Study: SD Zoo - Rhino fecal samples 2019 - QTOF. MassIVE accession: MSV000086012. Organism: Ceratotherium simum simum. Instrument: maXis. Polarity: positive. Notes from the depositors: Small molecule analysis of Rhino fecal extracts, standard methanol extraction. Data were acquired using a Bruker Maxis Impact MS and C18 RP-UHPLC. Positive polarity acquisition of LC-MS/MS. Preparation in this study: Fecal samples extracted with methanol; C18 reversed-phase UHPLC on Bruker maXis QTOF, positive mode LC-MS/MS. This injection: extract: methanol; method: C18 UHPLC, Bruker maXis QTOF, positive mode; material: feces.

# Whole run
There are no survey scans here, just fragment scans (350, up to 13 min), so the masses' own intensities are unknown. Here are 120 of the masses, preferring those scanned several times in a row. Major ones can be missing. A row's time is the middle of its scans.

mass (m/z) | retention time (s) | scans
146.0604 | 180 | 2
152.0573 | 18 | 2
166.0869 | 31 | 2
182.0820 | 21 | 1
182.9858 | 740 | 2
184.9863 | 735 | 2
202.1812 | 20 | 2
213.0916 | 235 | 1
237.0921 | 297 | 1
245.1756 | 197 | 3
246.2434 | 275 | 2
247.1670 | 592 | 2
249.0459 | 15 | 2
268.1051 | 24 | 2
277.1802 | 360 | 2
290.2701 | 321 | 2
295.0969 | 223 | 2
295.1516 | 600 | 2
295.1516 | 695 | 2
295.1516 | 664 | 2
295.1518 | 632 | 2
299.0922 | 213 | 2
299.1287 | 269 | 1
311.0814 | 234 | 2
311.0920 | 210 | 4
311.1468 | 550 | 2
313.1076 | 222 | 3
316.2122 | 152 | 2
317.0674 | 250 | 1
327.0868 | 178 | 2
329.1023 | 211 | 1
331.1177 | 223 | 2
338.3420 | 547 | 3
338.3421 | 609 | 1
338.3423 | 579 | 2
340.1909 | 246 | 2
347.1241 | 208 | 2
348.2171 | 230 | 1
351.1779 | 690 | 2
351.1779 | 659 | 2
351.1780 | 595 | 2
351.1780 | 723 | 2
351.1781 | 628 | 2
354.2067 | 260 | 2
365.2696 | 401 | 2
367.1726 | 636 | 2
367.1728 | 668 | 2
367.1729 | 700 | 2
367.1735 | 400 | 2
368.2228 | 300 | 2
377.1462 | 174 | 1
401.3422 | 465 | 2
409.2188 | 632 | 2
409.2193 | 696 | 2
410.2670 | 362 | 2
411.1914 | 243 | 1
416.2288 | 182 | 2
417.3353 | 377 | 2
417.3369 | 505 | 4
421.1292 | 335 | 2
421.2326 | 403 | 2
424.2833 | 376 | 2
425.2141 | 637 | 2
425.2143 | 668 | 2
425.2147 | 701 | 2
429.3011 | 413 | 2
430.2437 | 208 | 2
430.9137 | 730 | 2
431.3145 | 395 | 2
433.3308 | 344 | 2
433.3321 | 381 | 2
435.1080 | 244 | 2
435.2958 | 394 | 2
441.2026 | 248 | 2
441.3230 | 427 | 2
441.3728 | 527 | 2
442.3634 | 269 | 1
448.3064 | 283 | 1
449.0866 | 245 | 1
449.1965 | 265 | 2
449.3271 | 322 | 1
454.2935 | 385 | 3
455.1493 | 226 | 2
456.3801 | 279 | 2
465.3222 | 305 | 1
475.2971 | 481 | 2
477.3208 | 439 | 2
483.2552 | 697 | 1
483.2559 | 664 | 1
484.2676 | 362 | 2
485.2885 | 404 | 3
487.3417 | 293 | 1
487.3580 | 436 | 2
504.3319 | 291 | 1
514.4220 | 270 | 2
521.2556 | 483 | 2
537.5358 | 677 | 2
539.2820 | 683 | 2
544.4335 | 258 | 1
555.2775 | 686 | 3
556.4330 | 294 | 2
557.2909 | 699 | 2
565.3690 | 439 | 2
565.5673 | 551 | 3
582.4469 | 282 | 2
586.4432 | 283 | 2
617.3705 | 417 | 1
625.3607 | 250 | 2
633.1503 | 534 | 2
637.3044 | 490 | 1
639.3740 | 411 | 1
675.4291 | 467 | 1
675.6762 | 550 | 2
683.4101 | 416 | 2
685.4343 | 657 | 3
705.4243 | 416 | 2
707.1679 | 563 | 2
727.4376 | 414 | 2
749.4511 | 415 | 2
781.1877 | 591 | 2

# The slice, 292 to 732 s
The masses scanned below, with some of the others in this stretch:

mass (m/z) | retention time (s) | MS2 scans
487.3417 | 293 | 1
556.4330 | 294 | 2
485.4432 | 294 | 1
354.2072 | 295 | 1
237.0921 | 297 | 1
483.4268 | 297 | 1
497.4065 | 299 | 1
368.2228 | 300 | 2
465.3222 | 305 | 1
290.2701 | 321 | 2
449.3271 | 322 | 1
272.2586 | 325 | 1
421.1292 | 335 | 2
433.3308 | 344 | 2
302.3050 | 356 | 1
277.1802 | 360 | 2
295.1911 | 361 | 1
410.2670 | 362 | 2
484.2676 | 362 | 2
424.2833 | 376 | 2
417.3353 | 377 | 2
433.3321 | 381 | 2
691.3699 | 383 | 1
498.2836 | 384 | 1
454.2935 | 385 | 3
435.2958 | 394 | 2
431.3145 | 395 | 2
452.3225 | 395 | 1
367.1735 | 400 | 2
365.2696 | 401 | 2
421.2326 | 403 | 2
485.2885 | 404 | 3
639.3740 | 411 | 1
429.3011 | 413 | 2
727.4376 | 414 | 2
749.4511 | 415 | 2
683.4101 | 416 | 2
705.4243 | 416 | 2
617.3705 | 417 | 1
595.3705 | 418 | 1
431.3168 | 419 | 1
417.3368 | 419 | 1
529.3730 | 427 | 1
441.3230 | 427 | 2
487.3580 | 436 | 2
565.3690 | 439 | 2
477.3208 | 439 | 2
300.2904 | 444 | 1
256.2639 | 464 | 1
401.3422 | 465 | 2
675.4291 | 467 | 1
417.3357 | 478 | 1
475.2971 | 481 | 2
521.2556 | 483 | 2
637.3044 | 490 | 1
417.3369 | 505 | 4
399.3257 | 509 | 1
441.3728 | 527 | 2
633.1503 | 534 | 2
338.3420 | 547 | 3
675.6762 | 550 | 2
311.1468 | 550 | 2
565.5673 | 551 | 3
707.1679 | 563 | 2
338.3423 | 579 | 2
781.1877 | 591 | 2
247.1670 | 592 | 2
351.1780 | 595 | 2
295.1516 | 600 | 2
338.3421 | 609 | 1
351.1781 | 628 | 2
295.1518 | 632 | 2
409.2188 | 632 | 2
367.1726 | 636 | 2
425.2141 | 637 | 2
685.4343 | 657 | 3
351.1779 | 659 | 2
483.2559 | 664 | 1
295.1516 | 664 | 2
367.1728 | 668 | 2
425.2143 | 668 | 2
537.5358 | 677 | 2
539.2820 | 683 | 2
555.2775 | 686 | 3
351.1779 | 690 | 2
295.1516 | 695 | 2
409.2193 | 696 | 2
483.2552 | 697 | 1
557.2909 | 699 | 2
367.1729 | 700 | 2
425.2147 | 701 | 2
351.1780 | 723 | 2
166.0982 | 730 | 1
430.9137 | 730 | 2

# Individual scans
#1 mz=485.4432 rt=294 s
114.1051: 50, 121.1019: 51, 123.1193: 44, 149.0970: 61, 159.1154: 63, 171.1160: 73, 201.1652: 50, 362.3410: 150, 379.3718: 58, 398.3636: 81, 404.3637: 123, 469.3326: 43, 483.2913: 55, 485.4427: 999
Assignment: Low-mass fragments fit 121.1019 C9H13+. Formula: undetermined. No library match.

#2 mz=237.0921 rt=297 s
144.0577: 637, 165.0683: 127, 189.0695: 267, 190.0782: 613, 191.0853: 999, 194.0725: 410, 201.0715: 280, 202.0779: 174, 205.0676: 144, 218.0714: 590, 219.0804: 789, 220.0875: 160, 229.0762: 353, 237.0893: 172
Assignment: Ion formula C16H13O2+; adduct and structure open.
Peak formulas, by exact mass:
  144.0577 = C10H8O+•
  189.0695 = C15H9+ loss of CH4O2
  190.0782 = C15H10+•
  191.0853 = C15H11+ loss of CH2O2
  194.0725 = C14H10O+•
  201.0715 = C16H9+ loss of 2 H2O
  202.0779 = C16H10+•
  219.0804 = C16H11O+ loss of H2O
  237.0893 = precursor

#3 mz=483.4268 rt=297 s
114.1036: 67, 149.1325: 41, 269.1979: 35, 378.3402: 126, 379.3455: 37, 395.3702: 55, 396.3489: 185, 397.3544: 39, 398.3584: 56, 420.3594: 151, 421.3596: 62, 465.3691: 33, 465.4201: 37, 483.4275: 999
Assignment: Formula only (level 4): C27H54N4O3, [M+H]+.
Peak formulas, by exact mass:
  114.1036 = C5H12N3+
  149.1325 = C11H17+
  269.1979 = C13H25N4O2+
  378.3402 = C24H44NO2+ loss of C3H11N3O
  396.3489 = C24H46NO3+ loss of C3H9N3
  420.3594 = C25H46N3O2+
  421.3596 = C26H47NO3+•
  465.4201 = C27H53N4O2+ loss of H2O
  483.4275 = precursor

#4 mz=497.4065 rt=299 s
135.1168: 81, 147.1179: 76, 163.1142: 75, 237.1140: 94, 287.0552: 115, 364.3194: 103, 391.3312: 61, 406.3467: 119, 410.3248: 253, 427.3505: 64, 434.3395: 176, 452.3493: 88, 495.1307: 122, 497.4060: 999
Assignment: Neutral losses: C2H7N to 452.3493. Low-mass fragments fit 147.1179 C11H15+, 135.1168 C10H15+. Formula: undetermined. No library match.

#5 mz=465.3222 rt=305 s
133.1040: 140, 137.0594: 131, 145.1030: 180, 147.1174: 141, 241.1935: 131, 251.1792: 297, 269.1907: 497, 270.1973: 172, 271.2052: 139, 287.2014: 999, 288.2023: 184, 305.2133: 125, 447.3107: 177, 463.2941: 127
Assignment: C27H45O6+; most likely C27H44O6 as [M+H]+. No structure assigned.
Peak formulas, by exact mass:
  137.0594 = C8H9O2+
  147.1174 = C11H15+
  251.1792 = C19H23+
  270.1973 = C19H26O+•
  271.2052 = C19H27O+ loss of C8H18O5
  287.2014 = C19H27O2+ loss of C8H18O4
  305.2133 = C19H29O3+ loss of C8H16O3
  447.3107 = C27H43O5+ loss of H2O
Chance of each structure for C27H44O6 [M+H]+:
  atroviolacegenin, CC1C2C(CC3C4CC(O)C5CC(O)C(O)CC5(C)C4CCC32C)OC12CCC(CO)CO2 0.10
  none of these 0.90

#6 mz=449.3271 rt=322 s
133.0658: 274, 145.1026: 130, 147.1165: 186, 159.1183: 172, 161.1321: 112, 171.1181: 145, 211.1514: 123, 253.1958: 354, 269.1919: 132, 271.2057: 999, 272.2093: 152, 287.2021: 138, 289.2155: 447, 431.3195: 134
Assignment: Ion formula probably C27H45O5+.
Peak formulas, by exact mass:
  133.0658 = C9H9O+
  145.1026 = C11H13+
  147.1165 = C11H15+
  159.1183 = C12H15+
  171.1181 = C13H15+
  271.2057 = C19H27O+ loss of C8H18O4
  287.2021 = C19H27O2+ loss of C8H18O3
  431.3195 = C27H43O4+ loss of H2O
Chance of each structure for C27H44O5 [M+H]+:
  CC1C2C(CC3C4CCC5CC(O)CC(O)C5(C)C4CCC32C)OC12CCC(C)(O)CO2 0.07
  Paniculogenin, CC1COC2(OC3CC4C5CC(O)C6CC(O)CCC6(C)C5CCC4(C)C3C2C)C(O)C1 0.04
  Asperagenin, CC1C2C(CC3C4CC(O)C5CC(O)CCC5(C)C4CCC32C)OC12CCC(C)(O)CO2 0.04
  none of these 0.85

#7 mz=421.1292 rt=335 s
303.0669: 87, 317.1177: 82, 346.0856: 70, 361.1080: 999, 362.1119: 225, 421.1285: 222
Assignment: C24H21O7+; most likely C24H20O7 as [M+H]+. No structure assigned.
Peak formulas, by exact mass:
  303.0669 = C19H11O4+ loss of C5H10O3
  317.1177 = C21H17O3+ loss of C3H4O4
  361.1080 = C22H17O5+ loss of C2H4O2
  421.1285 = precursor
Chance of each structure for C24H20O7 [M+H]+:
  COc1cc2c(c3oc(-c4ccccc4)cc(=O)c13)C(=CC(C)(C)OC(C)=O)C(=O)O2 0.13
  Glabratephrin, CC(=O)OC1C(C)(C)OC(=O)C12COc1ccc3c(=O)cc(-c4ccccc4)oc3c12 0.06
  none of these 0.81

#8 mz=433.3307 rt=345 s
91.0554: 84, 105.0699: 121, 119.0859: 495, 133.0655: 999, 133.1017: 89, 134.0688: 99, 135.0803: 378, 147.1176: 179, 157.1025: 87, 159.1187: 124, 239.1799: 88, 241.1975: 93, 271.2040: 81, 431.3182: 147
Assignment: Ion formula probably C27H45O4+.
Peak formulas, by exact mass:
  91.0554 = C7H7+
  105.0699 = C8H9+
  119.0859 = C9H11+
  133.0655 = C9H9O+
  133.1017 = C10H13+
  135.0803 = C9H11O+
  147.1176 = C11H15+
  157.1025 = C12H13+
  241.1975 = C18H25+ loss of C9H20O4
Chance of each structure for C27H44O4 [M+H]+:
  Calcitetrol, C=C1C(=CC=C2CCCC3(C)C2CCC3C(C)CCC(O)C(C)(C)O)CC(O)CC1O 0.23
  none of these 0.77

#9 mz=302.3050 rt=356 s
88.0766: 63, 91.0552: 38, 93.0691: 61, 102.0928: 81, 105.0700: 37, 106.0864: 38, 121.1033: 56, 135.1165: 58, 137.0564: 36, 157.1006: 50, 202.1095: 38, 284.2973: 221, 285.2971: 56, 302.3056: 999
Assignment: Ion formula C18H40NO2+; adduct and structure open. A better scan would help confirm this.
Peak formulas, by exact mass:
  88.0766 = C4H10NO+
  102.0928 = C5H12NO+
  106.0864 = C4H12NO2+ loss of C14H28
  135.1165 = C10H15+
  284.2973 = C18H38NO+ loss of H2O
  302.3056 = precursor

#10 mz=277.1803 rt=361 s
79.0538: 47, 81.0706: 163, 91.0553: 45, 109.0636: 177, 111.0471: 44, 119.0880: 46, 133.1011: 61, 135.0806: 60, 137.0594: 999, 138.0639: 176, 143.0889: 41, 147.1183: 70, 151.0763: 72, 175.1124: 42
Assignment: Ion formula C17H25O3+; adduct and structure open.
Peak formulas, by exact mass:
  79.0538 = C6H7+ loss of C11H18O3
  81.0706 = C6H9+ loss of C11H16O3
  91.0553 = C7H7+ loss of C10H18O3
  133.1011 = C10H13+ loss of C7H12O3
  135.0806 = C9H11O+ loss of C8H14O2
  137.0594 = C8H9O2+ loss of C9H16O
  147.1183 = C11H15+ loss of C6H10O3
  151.0763 = C9H11O2+ loss of C8H14O
  175.1124 = C12H15O+ loss of C5H10O2

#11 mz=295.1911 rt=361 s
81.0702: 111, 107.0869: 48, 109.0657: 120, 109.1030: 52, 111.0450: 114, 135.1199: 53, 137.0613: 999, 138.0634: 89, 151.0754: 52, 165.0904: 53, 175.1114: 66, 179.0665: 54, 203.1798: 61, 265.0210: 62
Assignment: C17H27O4+; most likely C17H26O4 as [M+H]+. No structure assigned.
Peak formulas, by exact mass:
  81.0702 = C6H9+
  107.0869 = C8H11+ loss of C9H16O4
  109.0657 = C7H9O+ loss of C10H18O3
  111.0450 = C6H7O2+ loss of C11H20O2
  137.0613 = C8H9O2+ loss of C9H18O2
  151.0754 = C9H11O2+ loss of C8H16O2
  175.1114 = C12H15O+ loss of C5H12O3
  203.1798 = C15H23+ loss of C2H4O4

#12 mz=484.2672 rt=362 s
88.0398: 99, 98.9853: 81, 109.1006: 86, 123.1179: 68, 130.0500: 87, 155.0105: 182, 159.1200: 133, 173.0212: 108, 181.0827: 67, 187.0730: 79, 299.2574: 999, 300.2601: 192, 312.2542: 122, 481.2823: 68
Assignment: A weak lead: LPS 15:0, C21H42NO9P, [M+H]+.
Peak formulas, by exact mass:
  88.0398 = C3H6NO2+
  98.9853 = H4O4P+
  109.1006 = C8H13+
  123.1179 = C9H15+
  130.0500 = C5H8NO3+
  155.0105 = C3H8O5P+
  173.0212 = C3H10O6P+
  187.0730 = C5H16O5P+
  299.2574 = C18H35O3+ loss of C3H8NO6P
  312.2542 = C18H34NO3+ loss of C3H9O6P

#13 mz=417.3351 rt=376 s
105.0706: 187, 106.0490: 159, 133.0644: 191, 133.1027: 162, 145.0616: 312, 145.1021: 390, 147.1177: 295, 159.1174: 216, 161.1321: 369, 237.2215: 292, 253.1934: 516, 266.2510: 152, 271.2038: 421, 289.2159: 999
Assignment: Ion formula C27H45O3+; adduct and structure open.
Peak formulas, by exact mass:
  105.0706 = C8H9+
  133.0644 = C9H9O+
  133.1027 = C10H13+
  145.1021 = C11H13+
  147.1177 = C11H15+
  159.1174 = C12H15+
  237.2215 = C16H29O+ loss of C11H16O2
  289.2159 = C19H29O2+ loss of C8H16O
Chance of each structure for C27H44O3 [M+H]+:
  CC(CO)CCC1OC2CC3C4CC=C5CC(O)CCC5(C)C4CCC3(C)C2C1C 0.11
  furost-5-en-3beta,22-diol, CC(C)CCC1(O)OC2CC3C4CC=C5CC(O)CCC5(C)C4CCC3(C)C2C1C 0.09
  Tigogenin, CC1CCC2(OC1)OC1CC3C4CCC5CC(O)CCC5(C)C4CCC3(C)C1C2C 0.03
  none of these 0.77

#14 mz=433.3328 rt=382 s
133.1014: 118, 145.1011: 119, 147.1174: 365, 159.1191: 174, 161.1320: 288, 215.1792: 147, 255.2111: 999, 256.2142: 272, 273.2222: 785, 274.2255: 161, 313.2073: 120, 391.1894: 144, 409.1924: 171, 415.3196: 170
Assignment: C27H45O4+; most likely C27H44O4 as [M+H]+. No structure assigned.
Peak formulas, by exact mass:
  133.1014 = C10H13+
  145.1011 = C11H13+
  147.1174 = C11H15+
  215.1792 = C16H23+
  255.2111 = C19H27+ loss of C8H18O4
  273.2222 = C19H29O+ loss of C8H16O3

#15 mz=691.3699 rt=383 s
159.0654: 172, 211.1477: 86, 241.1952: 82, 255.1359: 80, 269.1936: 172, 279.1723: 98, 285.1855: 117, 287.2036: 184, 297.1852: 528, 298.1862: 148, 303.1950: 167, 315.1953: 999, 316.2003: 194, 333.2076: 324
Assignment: C37H55O12+; most likely C37H54O12 as [M+H]+. No structure assigned.
Peak formulas, by exact mass:
  159.0654 = C7H11O4+
  211.1477 = C16H19+
  241.1952 = C18H25+
  285.1855 = C19H25O2+
  287.2036 = C19H27O2+
  297.1852 = C20H25O2+
  303.1950 = C19H27O3+
  315.1953 = C20H27O3+
  333.2076 = C20H29O4+
Chance of each structure for C37H54O12 [M+H]+:
  Moriniafungin, COC1C(C)OC(OCC23CC4C(C)CCC4C4(C=O)CC2C=C(C(C)C)C43C(=O)O)C(O)C12OC(=O)C(CCCCCCCC(=O)O)O2 0.22
  none of these 0.78

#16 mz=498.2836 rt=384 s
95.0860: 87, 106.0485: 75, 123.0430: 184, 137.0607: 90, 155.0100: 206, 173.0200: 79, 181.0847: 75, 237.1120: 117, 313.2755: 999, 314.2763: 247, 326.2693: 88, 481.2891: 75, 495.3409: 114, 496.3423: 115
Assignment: Ion formula probably C22H45NO9P+.
Peak formulas, by exact mass:
  95.0860 = C7H11+
  137.0607 = C8H9O2+
  155.0100 = C3H8O5P+
  237.1120 = C13H17O4+
  313.2755 = C19H37O3+ loss of C3H8NO6P
  326.2693 = C19H36NO3+ loss of C3H9O6P

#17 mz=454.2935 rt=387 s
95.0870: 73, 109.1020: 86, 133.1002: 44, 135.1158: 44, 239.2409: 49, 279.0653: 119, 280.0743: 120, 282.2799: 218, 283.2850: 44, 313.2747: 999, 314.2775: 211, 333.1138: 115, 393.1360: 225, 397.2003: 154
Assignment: lysophosphatidylethanolamine; LPE 16:0; C21H44NO7P; [M+H]+.
Peak formulas, by exact mass:
  95.0870 = C7H11+
  109.1020 = C8H13+
  282.2799 = C18H36NO+ loss of C3H9O6P
  313.2747 = C19H37O3+ loss of C2H8NO4P

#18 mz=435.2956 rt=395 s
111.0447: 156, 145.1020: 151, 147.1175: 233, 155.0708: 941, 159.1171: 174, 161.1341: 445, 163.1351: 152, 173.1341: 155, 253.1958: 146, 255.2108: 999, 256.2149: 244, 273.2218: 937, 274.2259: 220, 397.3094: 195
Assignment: Likely Bis[2-(2-butoxyethoxy)ethyl] hexandioate, CCCCOCCOCCOC(=O)CCCCC(=O)OCCOCCOCCCC or a close isomer (C22H42O8, [M+H]+).
Peak formulas, by exact mass:
  111.0447 = C6H7O2+
  145.1020 = C11H13+
  147.1175 = C11H15+
  155.0708 = C8H11O3+
  159.1171 = C12H15+
  161.1341 = C12H17+
  173.1341 = C13H17+
  255.2108 = C19H27+
  273.2218 = C19H29O+
Chance of each structure for C22H42O8 [M+H]+:
  Bis[2-(2-butoxyethoxy)ethyl] hexandioate, CCCCOCCOCCOC(=O)CCCCC(=O)OCCOCCOCCCC 0.36
  bis[2-[2-(2-methylpropoxy)ethoxy]ethyl] hexanedioate, CC(C)COCCOCCOC(=O)CCCCC(=O)OCCOCCOCC(C)C 0.06
  bis[2-(2-butoxyethoxy)ethyl] 2-methylpentanedioate, CCCCOCCOCCOC(=O)CCC(C)C(=O)OCCOCCOCCCC 0.04
  none of these 0.54

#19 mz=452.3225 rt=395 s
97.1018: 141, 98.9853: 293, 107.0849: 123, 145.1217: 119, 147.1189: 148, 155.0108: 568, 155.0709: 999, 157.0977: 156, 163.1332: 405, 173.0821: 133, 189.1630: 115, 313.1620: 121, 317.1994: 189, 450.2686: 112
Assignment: Ion formula probably C22H46NO8+.

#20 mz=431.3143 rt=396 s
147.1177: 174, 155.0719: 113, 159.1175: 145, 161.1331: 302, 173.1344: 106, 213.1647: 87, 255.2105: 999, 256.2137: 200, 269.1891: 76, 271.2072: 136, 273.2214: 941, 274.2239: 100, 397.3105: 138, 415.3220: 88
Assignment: Ion formula C27H43O4+; adduct and structure open. Class: Steroids and steroid derivatives.
Peak formulas, by exact mass:
  147.1177 = C11H15+
  155.0719 = C8H11O3+
  159.1175 = C12H15+
  161.1331 = C12H17+
  173.1344 = C13H17+
  213.1647 = C16H21+
  255.2105 = C19H27+ loss of C8H16O4
  271.2072 = C19H27O+ loss of C8H16O3
  273.2214 = C19H29O+ loss of C8H14O3
Chance of each structure for C27H42O4 [M+H]+:
  C=C1COC2(OC3CC4C5CCC6CC(O)CCC6(C)C5CCC4(C)C3C2C)C(O)C1 (in silico) 0.11
  none of these 0.89

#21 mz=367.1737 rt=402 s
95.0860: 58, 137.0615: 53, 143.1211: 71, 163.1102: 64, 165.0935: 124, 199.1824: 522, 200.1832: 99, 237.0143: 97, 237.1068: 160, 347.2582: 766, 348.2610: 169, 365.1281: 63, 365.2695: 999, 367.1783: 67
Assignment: Ion formula probably C17H28NaO7+. The call may need more than this one scan. Some main peaks are unassigned, so the spectrum may be mixed.

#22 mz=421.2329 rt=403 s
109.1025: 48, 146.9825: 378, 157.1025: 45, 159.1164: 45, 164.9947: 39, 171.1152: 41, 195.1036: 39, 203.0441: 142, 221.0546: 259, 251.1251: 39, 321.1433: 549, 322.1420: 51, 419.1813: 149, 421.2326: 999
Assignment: C18H39NaO7P+; most likely C18H39O7P as [M+Na]+. No structure assigned. Class: Organic phosphoric acids and derivatives.
Peak formulas, by exact mass:
  109.1025 = C8H13+
  146.9825 = C2H5NaO4P+
  157.1025 = C12H13+
  195.1036 = C11H15O3+
  203.0441 = C6H13NaO4P+
  221.0546 = C6H15NaO5P+
  321.1433 = C12H27NaO6P+ loss of C6H12O
  421.2326 = precursor
Chance of each structure for C18H39O7P [M+Na]+:
  Tri(butoxyethyl)phosphate, CCCCOCCOP(=O)(OCCOCCCC)OCCOCCCC 0.16
  none of these 0.84

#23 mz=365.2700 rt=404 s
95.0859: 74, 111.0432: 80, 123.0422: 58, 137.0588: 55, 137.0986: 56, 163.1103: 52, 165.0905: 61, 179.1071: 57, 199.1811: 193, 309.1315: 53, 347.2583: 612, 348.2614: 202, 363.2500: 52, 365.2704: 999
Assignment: Ion formula probably C22H37O4+.
Peak formulas, by exact mass:
  95.0859 = C7H11+
  179.1071 = C11H15O2+ loss of C11H22O2
  347.2583 = C22H35O3+ loss of H2O
  365.2704 = precursor

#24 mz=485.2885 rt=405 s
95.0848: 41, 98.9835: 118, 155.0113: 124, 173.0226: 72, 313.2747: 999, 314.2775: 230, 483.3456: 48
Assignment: A weak lead: LPG 16:0, C22H45O9P, [M+H]+. A better scan would help confirm this.
Peak formulas, by exact mass:
  155.0113 = C3H8O5P+
  173.0226 = C3H10O6P+
  313.2747 = C19H37O3+ loss of C3H9O6P

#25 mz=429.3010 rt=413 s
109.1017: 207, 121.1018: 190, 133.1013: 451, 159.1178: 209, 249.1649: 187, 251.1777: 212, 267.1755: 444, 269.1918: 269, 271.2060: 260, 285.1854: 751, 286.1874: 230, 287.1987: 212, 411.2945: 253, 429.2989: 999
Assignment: Ion formula C27H41O4+; adduct and structure open.
Peak formulas, by exact mass:
  109.1017 = C8H13+
  121.1018 = C9H13+
  133.1013 = C10H13+
  159.1178 = C12H15+
  267.1755 = C19H23O+ loss of C8H18O3
  269.1918 = C19H25O+ loss of C8H16O3
  271.2060 = C19H27O+ loss of C8H14O3
  285.1854 = C19H25O2+ loss of C8H16O2
  429.2989 = precursor
Chance of each structure for C27H40O4 [M+H]+:
  CC1CCC2(OC1)OC1CC3C4CCC5=CC(=O)CC(O)C5(C)C4CCC3(C)C1C2C 0.06
  (5alpha,25s)-spirostan-3,6-dione, CC1CCC2(OC1)OC1CC3C4CC(=O)C5CC(=O)CCC5(C)C4CCC3(C)C1C2C 0.04
  CC1CCC2(OC1)OC1CC3C4C(=O)C=C5CC(O)CCC5(C)C4CCC3(C)C1C2C 0.04
  none of these 0.86

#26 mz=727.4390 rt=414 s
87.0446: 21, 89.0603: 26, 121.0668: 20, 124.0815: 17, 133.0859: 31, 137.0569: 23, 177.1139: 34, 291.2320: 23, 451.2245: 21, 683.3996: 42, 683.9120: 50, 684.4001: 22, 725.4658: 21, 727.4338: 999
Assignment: Low-mass fragments fit 89.0603 C4H9O2+, 87.0446 C4H7O2+. Often a marker: 89.0603 (polyethylene glycol unit); isomers are possible. Formula: undetermined. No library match.

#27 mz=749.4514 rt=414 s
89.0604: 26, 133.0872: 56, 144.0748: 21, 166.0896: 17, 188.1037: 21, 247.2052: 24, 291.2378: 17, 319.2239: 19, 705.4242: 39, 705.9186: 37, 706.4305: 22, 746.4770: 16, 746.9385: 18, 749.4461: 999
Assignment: Low-mass fragments fit 133.0872 C6H13O3+, 89.0604 C4H9O2+. Often a marker: 133.0872 (polyethylene glycol unit), 89.0604 (polyethylene glycol unit); isomers are possible. Formula: undetermined. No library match.

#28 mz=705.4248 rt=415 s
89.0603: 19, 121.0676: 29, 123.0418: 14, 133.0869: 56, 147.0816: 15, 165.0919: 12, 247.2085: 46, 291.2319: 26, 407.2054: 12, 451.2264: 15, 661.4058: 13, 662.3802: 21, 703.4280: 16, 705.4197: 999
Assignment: Low-mass fragments fit 133.0869 C6H13O3+, 89.0603 C4H9O2+. Often a marker: 133.0869 (polyethylene glycol unit), 89.0603 (polyethylene glycol unit); isomers are possible. Formula: undetermined. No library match.

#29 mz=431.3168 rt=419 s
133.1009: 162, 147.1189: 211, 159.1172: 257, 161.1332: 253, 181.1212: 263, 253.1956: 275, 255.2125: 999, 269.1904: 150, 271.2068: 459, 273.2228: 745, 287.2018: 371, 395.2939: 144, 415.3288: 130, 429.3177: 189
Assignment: Ion formula C27H43O4+; adduct and structure open.
Peak formulas, by exact mass:
  133.1009 = C10H13+
  159.1172 = C12H15+
  161.1332 = C12H17+
  253.1956 = C19H25+ loss of C8H18O4
  255.2125 = C19H27+ loss of C8H16O4
  269.1904 = C19H25O+ loss of C8H18O3
  271.2068 = C19H27O+ loss of C8H16O3
  273.2228 = C19H29O+ loss of C8H14O3
  287.2018 = C19H27O2+ loss of C8H16O2
  395.2939 = C27H39O2+ loss of 2 H2O

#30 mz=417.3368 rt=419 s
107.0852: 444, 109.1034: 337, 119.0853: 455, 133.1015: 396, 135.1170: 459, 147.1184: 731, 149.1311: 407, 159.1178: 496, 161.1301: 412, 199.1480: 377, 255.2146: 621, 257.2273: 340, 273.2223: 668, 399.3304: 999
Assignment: Ion formula C27H45O3+; adduct and structure open.
Peak formulas, by exact mass:
  107.0852 = C8H11+
  119.0853 = C9H11+
  133.1015 = C10H13+
  135.1170 = C10H15+
  147.1184 = C11H15+
  159.1178 = C12H15+
  199.1480 = C15H19+
  257.2273 = C19H29+ loss of C8H16O3
  273.2223 = C19H29O+ loss of C8H16O2

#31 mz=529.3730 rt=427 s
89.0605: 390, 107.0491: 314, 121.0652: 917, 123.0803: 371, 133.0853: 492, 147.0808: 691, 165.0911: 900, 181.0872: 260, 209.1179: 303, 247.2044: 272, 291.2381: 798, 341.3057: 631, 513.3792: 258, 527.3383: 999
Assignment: Ion formula probably C29H53O8+.
Peak formulas, by exact mass:
  107.0491 = C7H7O+
  121.0652 = C8H9O+
  123.0803 = C8H11O+
  147.0808 = C10H11O+
  165.0911 = C10H13O2+
  181.0872 = C10H13O3+
  209.1179 = C12H17O3+
  341.3057 = C21H41O3+ loss of C8H12O5
Chance of each structure for C29H52O8 [M+H]+:
  CCCCCCCCCc1ccc(OCCOCCOCCOCCOCCOCCOCCO)cc1 0.39
  none of these 0.61

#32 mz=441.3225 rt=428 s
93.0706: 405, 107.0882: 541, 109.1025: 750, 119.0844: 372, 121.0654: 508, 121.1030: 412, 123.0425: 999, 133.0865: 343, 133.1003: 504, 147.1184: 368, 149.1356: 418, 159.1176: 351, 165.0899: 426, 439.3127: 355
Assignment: Low-mass fragments fit 159.1176 C12H15+, 147.1184 C11H15+, 109.1025 C8H13+, 93.0706 C7H9+. Formula: undetermined. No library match.

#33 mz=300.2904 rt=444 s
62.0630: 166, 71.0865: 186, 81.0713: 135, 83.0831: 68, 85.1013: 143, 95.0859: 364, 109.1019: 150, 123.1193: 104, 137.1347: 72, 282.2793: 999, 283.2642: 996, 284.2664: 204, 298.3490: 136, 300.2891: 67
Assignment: Formula C18H37NO2, ion [M+H]+. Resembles Palmitoylethanolamide (CCCCCCCCCCCCCCCC(=O)NCCO) but not peak for peak; possibly an isomer. Lipid shorthand: NAE 16:0. The spectrum does not place double bonds or branches.
Peak formulas, by exact mass:
  71.0865 = C5H11+
  85.1013 = C6H13+
  282.2793 = C18H36NO+ loss of H2O
  283.2642 = C18H35O2+ loss of NH3
  300.2891 = precursor

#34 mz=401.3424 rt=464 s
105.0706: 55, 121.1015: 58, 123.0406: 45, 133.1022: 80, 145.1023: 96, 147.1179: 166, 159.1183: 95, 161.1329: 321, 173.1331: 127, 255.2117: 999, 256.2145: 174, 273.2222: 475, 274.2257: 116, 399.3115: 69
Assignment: Ion formula C27H45O2+; adduct and structure open.
Peak formulas, by exact mass:
  105.0706 = C8H9+
  121.1015 = C9H13+
  133.1022 = C10H13+
  145.1023 = C11H13+
  147.1179 = C11H15+
  159.1183 = C12H15+
  161.1329 = C12H17+
  173.1331 = C13H17+
  255.2117 = C19H27+ loss of C8H18O2
  273.2222 = C19H29O+ loss of C8H16O

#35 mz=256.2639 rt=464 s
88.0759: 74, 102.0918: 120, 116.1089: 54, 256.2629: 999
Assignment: C16H34NO+; most likely C16H33NO as [M+H]+. No structure assigned. Class: Fatty Acyls.
Peak formulas, by exact mass:
  88.0759 = C4H10NO+ loss of C12H24
  102.0918 = C5H12NO+ loss of C11H22
  256.2629 = precursor

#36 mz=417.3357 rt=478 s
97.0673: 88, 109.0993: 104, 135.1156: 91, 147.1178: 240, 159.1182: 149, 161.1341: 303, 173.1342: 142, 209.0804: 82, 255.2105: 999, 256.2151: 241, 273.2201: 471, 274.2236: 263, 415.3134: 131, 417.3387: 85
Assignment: Tentatively Tigogenin, CC1CCC2(OC1)OC1CC3C4CCC5CC(O)CCC5(C)C4CCC3(C)C1C2C or a related isomer (C27H44O3, [M+H]+). A better scan would help confirm this.
Peak formulas, by exact mass:
  147.1178 = C11H15+
  159.1182 = C12H15+
  161.1341 = C12H17+
  173.1342 = C13H17+
  255.2105 = C19H27+ loss of C8H18O3
  417.3387 = precursor
Chance of each structure for C27H44O3 [M+H]+:
  Tigogenin, CC1CCC2(OC1)OC1CC3C4CCC5CC(O)CCC5(C)C4CCC3(C)C1C2C 0.20
  CC1CCC2(OC1)OC1CC3C4CCC5CCCCC5(C)C4CC(O)C3(C)C1C2C 0.05
  CC1CCC2(OC1)OC1CC3C4CCC5CCC(O)CC5(C)C4CCC3(C)C1C2C 0.05
  CC1=C(CCC(C)CO)OC2CC3C4CCC5CC(O)CCC5(C)C4CCC3(C)C12 0.04
  CC1COC(C2OC3CC4C5CCC6CC(O)CCC6(C)C5CCC4(C)C3C2C)C1 0.03
  none of these 0.63

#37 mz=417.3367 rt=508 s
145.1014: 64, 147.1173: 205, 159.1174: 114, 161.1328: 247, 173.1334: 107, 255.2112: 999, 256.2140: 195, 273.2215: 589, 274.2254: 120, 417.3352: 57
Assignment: [M+H]+ of C27H44O3. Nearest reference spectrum Tigogenin, CC1CCC2(OC1)OC1CC3C4CCC5CC(O)CCC5(C)C4CCC3(C)C1C2C; the fit is partial, so an isomer is as likely.
Peak formulas, by exact mass:
  145.1014 = C11H13+
  147.1173 = C11H15+
  159.1174 = C12H15+
  161.1328 = C12H17+
  173.1334 = C13H17+
  255.2112 = C19H27+ loss of C8H18O3
  273.2215 = C19H29O+ loss of C8H16O2
  417.3352 = precursor

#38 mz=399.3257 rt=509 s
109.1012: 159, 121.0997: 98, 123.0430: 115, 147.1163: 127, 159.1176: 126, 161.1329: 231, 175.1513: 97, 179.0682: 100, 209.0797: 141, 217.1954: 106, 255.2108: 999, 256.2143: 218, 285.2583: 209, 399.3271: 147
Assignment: Ion formula C27H43O2+; adduct and structure open.
Peak formulas, by exact mass:
  109.1012 = C8H13+
  159.1176 = C12H15+
  161.1329 = C12H17+
  217.1954 = C16H25+ loss of C11H18O2
  255.2108 = C19H27+ loss of C8H16O2
  285.2583 = C21H33+ loss of C6H10O2
  399.3271 = precursor

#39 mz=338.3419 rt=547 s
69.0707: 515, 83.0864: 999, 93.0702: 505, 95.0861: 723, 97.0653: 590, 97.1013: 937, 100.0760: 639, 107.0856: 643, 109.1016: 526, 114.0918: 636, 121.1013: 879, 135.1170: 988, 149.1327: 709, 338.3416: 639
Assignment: Ion formula C22H44NO+; adduct and structure open. Class: Fatty Acyls.
Peak formulas, by exact mass:
  69.0707 = C5H9+
  83.0864 = C6H11+
  93.0702 = C7H9+
  95.0861 = C7H11+
  97.0653 = C6H9O+
  97.1013 = C7H13+
  100.0760 = C5H10NO+
  107.0856 = C8H11+
  109.1016 = C8H13+
  114.0918 = C6H12NO+
  121.1013 = C9H13+
  135.1170 = C10H15+
  149.1327 = C11H17+
  338.3416 = precursor

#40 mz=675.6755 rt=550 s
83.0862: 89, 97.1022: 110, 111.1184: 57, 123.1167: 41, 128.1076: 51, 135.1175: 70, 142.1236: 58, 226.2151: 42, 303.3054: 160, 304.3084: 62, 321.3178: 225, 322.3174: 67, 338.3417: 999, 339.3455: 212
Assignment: Ion formula C44H87N2O2+; adduct and structure open.
Peak formulas, by exact mass:
  83.0862 = C6H11+
  97.1022 = C7H13+
  111.1184 = C8H15+
  123.1167 = C9H15+
  128.1076 = C7H14NO+
  135.1175 = C10H15+
  142.1236 = C8H16NO+
  303.3054 = C22H39+
  321.3178 = C22H41O+
  338.3417 = C22H44NO+

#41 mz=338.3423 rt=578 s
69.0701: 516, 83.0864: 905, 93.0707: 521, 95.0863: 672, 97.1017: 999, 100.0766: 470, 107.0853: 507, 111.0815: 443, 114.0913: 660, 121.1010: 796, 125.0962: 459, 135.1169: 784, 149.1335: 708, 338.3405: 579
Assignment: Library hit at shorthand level: FA 22:1 amide | C22H43NO | [M+H]+. Double-bond position and branching are not determined.
Peak formulas, by exact mass:
  69.0701 = C5H9+
  83.0864 = C6H11+
  93.0707 = C7H9+
  95.0863 = C7H11+
  97.1017 = C7H13+
  100.0766 = C5H10NO+
  107.0853 = C8H11+
  111.0815 = C7H11O+
  114.0913 = C6H12NO+
  121.1010 = C9H13+
  125.0962 = C8H13O+
  135.1169 = C10H15+
  149.1335 = C11H17+
  338.3405 = precursor

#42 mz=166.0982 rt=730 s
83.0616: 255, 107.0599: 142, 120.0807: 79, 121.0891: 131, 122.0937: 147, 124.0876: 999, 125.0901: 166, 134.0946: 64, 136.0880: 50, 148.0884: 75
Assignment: C8H12N3O+; most likely C8H11N3O as [M+H]+. No structure assigned.
Peak formulas, by exact mass:
  83.0616 = C4H7N2+ loss of C4H5NO
  107.0599 = C6H7N2+ loss of C2H5NO
  124.0876 = C6H10N3+ loss of C2H2O
  136.0880 = C7H10N3+ loss of CH2O
  148.0884 = C8H10N3+ loss of H2O

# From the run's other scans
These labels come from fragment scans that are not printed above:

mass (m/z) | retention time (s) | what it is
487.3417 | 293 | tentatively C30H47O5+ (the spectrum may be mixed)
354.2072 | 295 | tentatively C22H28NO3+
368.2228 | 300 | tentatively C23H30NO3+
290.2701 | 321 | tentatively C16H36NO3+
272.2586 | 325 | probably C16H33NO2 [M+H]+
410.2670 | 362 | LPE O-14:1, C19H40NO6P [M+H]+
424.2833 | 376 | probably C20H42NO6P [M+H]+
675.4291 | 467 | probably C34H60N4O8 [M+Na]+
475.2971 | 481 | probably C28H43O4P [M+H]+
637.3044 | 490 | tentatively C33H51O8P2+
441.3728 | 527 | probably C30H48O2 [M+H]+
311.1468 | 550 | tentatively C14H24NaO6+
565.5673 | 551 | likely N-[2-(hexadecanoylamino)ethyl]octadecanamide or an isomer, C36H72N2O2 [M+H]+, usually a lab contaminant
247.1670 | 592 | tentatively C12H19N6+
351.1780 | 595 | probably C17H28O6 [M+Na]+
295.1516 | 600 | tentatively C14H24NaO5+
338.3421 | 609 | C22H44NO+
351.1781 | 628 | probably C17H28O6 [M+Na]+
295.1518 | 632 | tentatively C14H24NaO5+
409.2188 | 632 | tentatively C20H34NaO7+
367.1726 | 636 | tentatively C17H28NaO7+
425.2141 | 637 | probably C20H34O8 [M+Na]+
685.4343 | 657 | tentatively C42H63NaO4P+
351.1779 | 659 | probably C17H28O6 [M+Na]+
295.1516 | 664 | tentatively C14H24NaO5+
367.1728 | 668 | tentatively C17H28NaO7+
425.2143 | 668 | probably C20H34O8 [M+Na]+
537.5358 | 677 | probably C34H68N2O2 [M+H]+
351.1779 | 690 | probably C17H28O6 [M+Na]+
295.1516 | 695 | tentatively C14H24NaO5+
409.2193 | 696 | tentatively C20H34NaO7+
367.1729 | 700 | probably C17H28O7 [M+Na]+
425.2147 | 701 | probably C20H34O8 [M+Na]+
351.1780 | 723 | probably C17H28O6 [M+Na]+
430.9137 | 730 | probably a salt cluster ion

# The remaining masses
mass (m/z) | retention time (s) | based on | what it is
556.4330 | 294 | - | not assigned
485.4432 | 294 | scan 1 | not assigned
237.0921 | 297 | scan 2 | C16H13O2+
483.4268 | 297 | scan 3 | probably C27H54N4O3 [M+H]+
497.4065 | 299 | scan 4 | not assigned
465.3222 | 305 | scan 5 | probably C27H44O6 [M+H]+
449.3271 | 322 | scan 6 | tentatively C27H45O5+
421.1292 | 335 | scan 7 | probably C24H20O7 [M+H]+
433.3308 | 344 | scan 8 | tentatively C27H45O4+
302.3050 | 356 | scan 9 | probably C18H40NO2+
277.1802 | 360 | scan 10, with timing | probably [M+H-H2O]+ of the molecule that gives 295.1911 (C17H26O4)
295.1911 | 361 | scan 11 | probably C17H26O4 [M+H]+
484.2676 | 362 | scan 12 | tentatively LPS 15:0, C21H42NO9P [M+H]+
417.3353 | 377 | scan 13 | C27H45O3+
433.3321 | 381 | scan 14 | probably C27H44O4 [M+H]+
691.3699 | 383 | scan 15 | probably C37H54O12 [M+H]+
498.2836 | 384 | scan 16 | tentatively C22H45NO9P+
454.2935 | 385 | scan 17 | LPE 16:0, C21H44NO7P [M+H]+
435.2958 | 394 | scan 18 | likely Bis[2-(2-butoxyethoxy)ethyl] hexandioate or an isomer, C22H42O8 [M+H]+, usually a lab contaminant
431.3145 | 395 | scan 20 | C27H43O4+
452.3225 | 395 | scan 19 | tentatively C22H46NO8+
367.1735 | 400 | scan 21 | tentatively C17H28NaO7+ (the spectrum may be mixed)
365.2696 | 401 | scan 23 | tentatively C22H37O4+
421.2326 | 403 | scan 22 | probably C18H39O7P [M+Na]+
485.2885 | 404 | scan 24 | tentatively LPG 16:0, C22H45O9P [M+H]+
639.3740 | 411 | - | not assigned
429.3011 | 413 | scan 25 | C27H41O4+
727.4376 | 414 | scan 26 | not assigned
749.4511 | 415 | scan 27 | not assigned
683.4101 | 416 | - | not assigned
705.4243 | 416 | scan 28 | not assigned
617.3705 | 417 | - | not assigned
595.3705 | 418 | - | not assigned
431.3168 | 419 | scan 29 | C27H43O4+
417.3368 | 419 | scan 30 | C27H45O3+
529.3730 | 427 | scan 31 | tentatively C29H53O8+
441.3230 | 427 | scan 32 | not assigned
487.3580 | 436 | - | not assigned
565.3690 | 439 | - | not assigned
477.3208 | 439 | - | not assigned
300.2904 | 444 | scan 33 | tentatively Palmitoylethanolamide or an isomer, C18H37NO2 [M+H]+
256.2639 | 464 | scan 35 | probably C16H33NO [M+H]+
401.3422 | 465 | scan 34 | C27H45O2+
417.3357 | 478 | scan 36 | tentatively Tigogenin or an isomer, C27H44O3 [M+H]+
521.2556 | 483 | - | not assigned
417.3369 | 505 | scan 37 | tentatively Tigogenin or an isomer, C27H44O3 [M+H]+
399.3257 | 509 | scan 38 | C27H43O2+
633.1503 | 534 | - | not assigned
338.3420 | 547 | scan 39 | C22H44NO+
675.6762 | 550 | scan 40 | C44H87N2O2+
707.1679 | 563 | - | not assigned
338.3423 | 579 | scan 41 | putatively FA 22:1 amide, C22H43NO [M+H]+, usually a lab contaminant
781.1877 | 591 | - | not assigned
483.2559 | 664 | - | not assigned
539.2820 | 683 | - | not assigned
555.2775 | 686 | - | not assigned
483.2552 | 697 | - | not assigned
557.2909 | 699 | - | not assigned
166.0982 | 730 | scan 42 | probably C8H11N3O [M+H]+

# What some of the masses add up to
- At 361 s, 2 masses probably come from one molecule, C17H26O4: 295.1911 [M+H]+ and 277.1802 [M+H-H2O]+.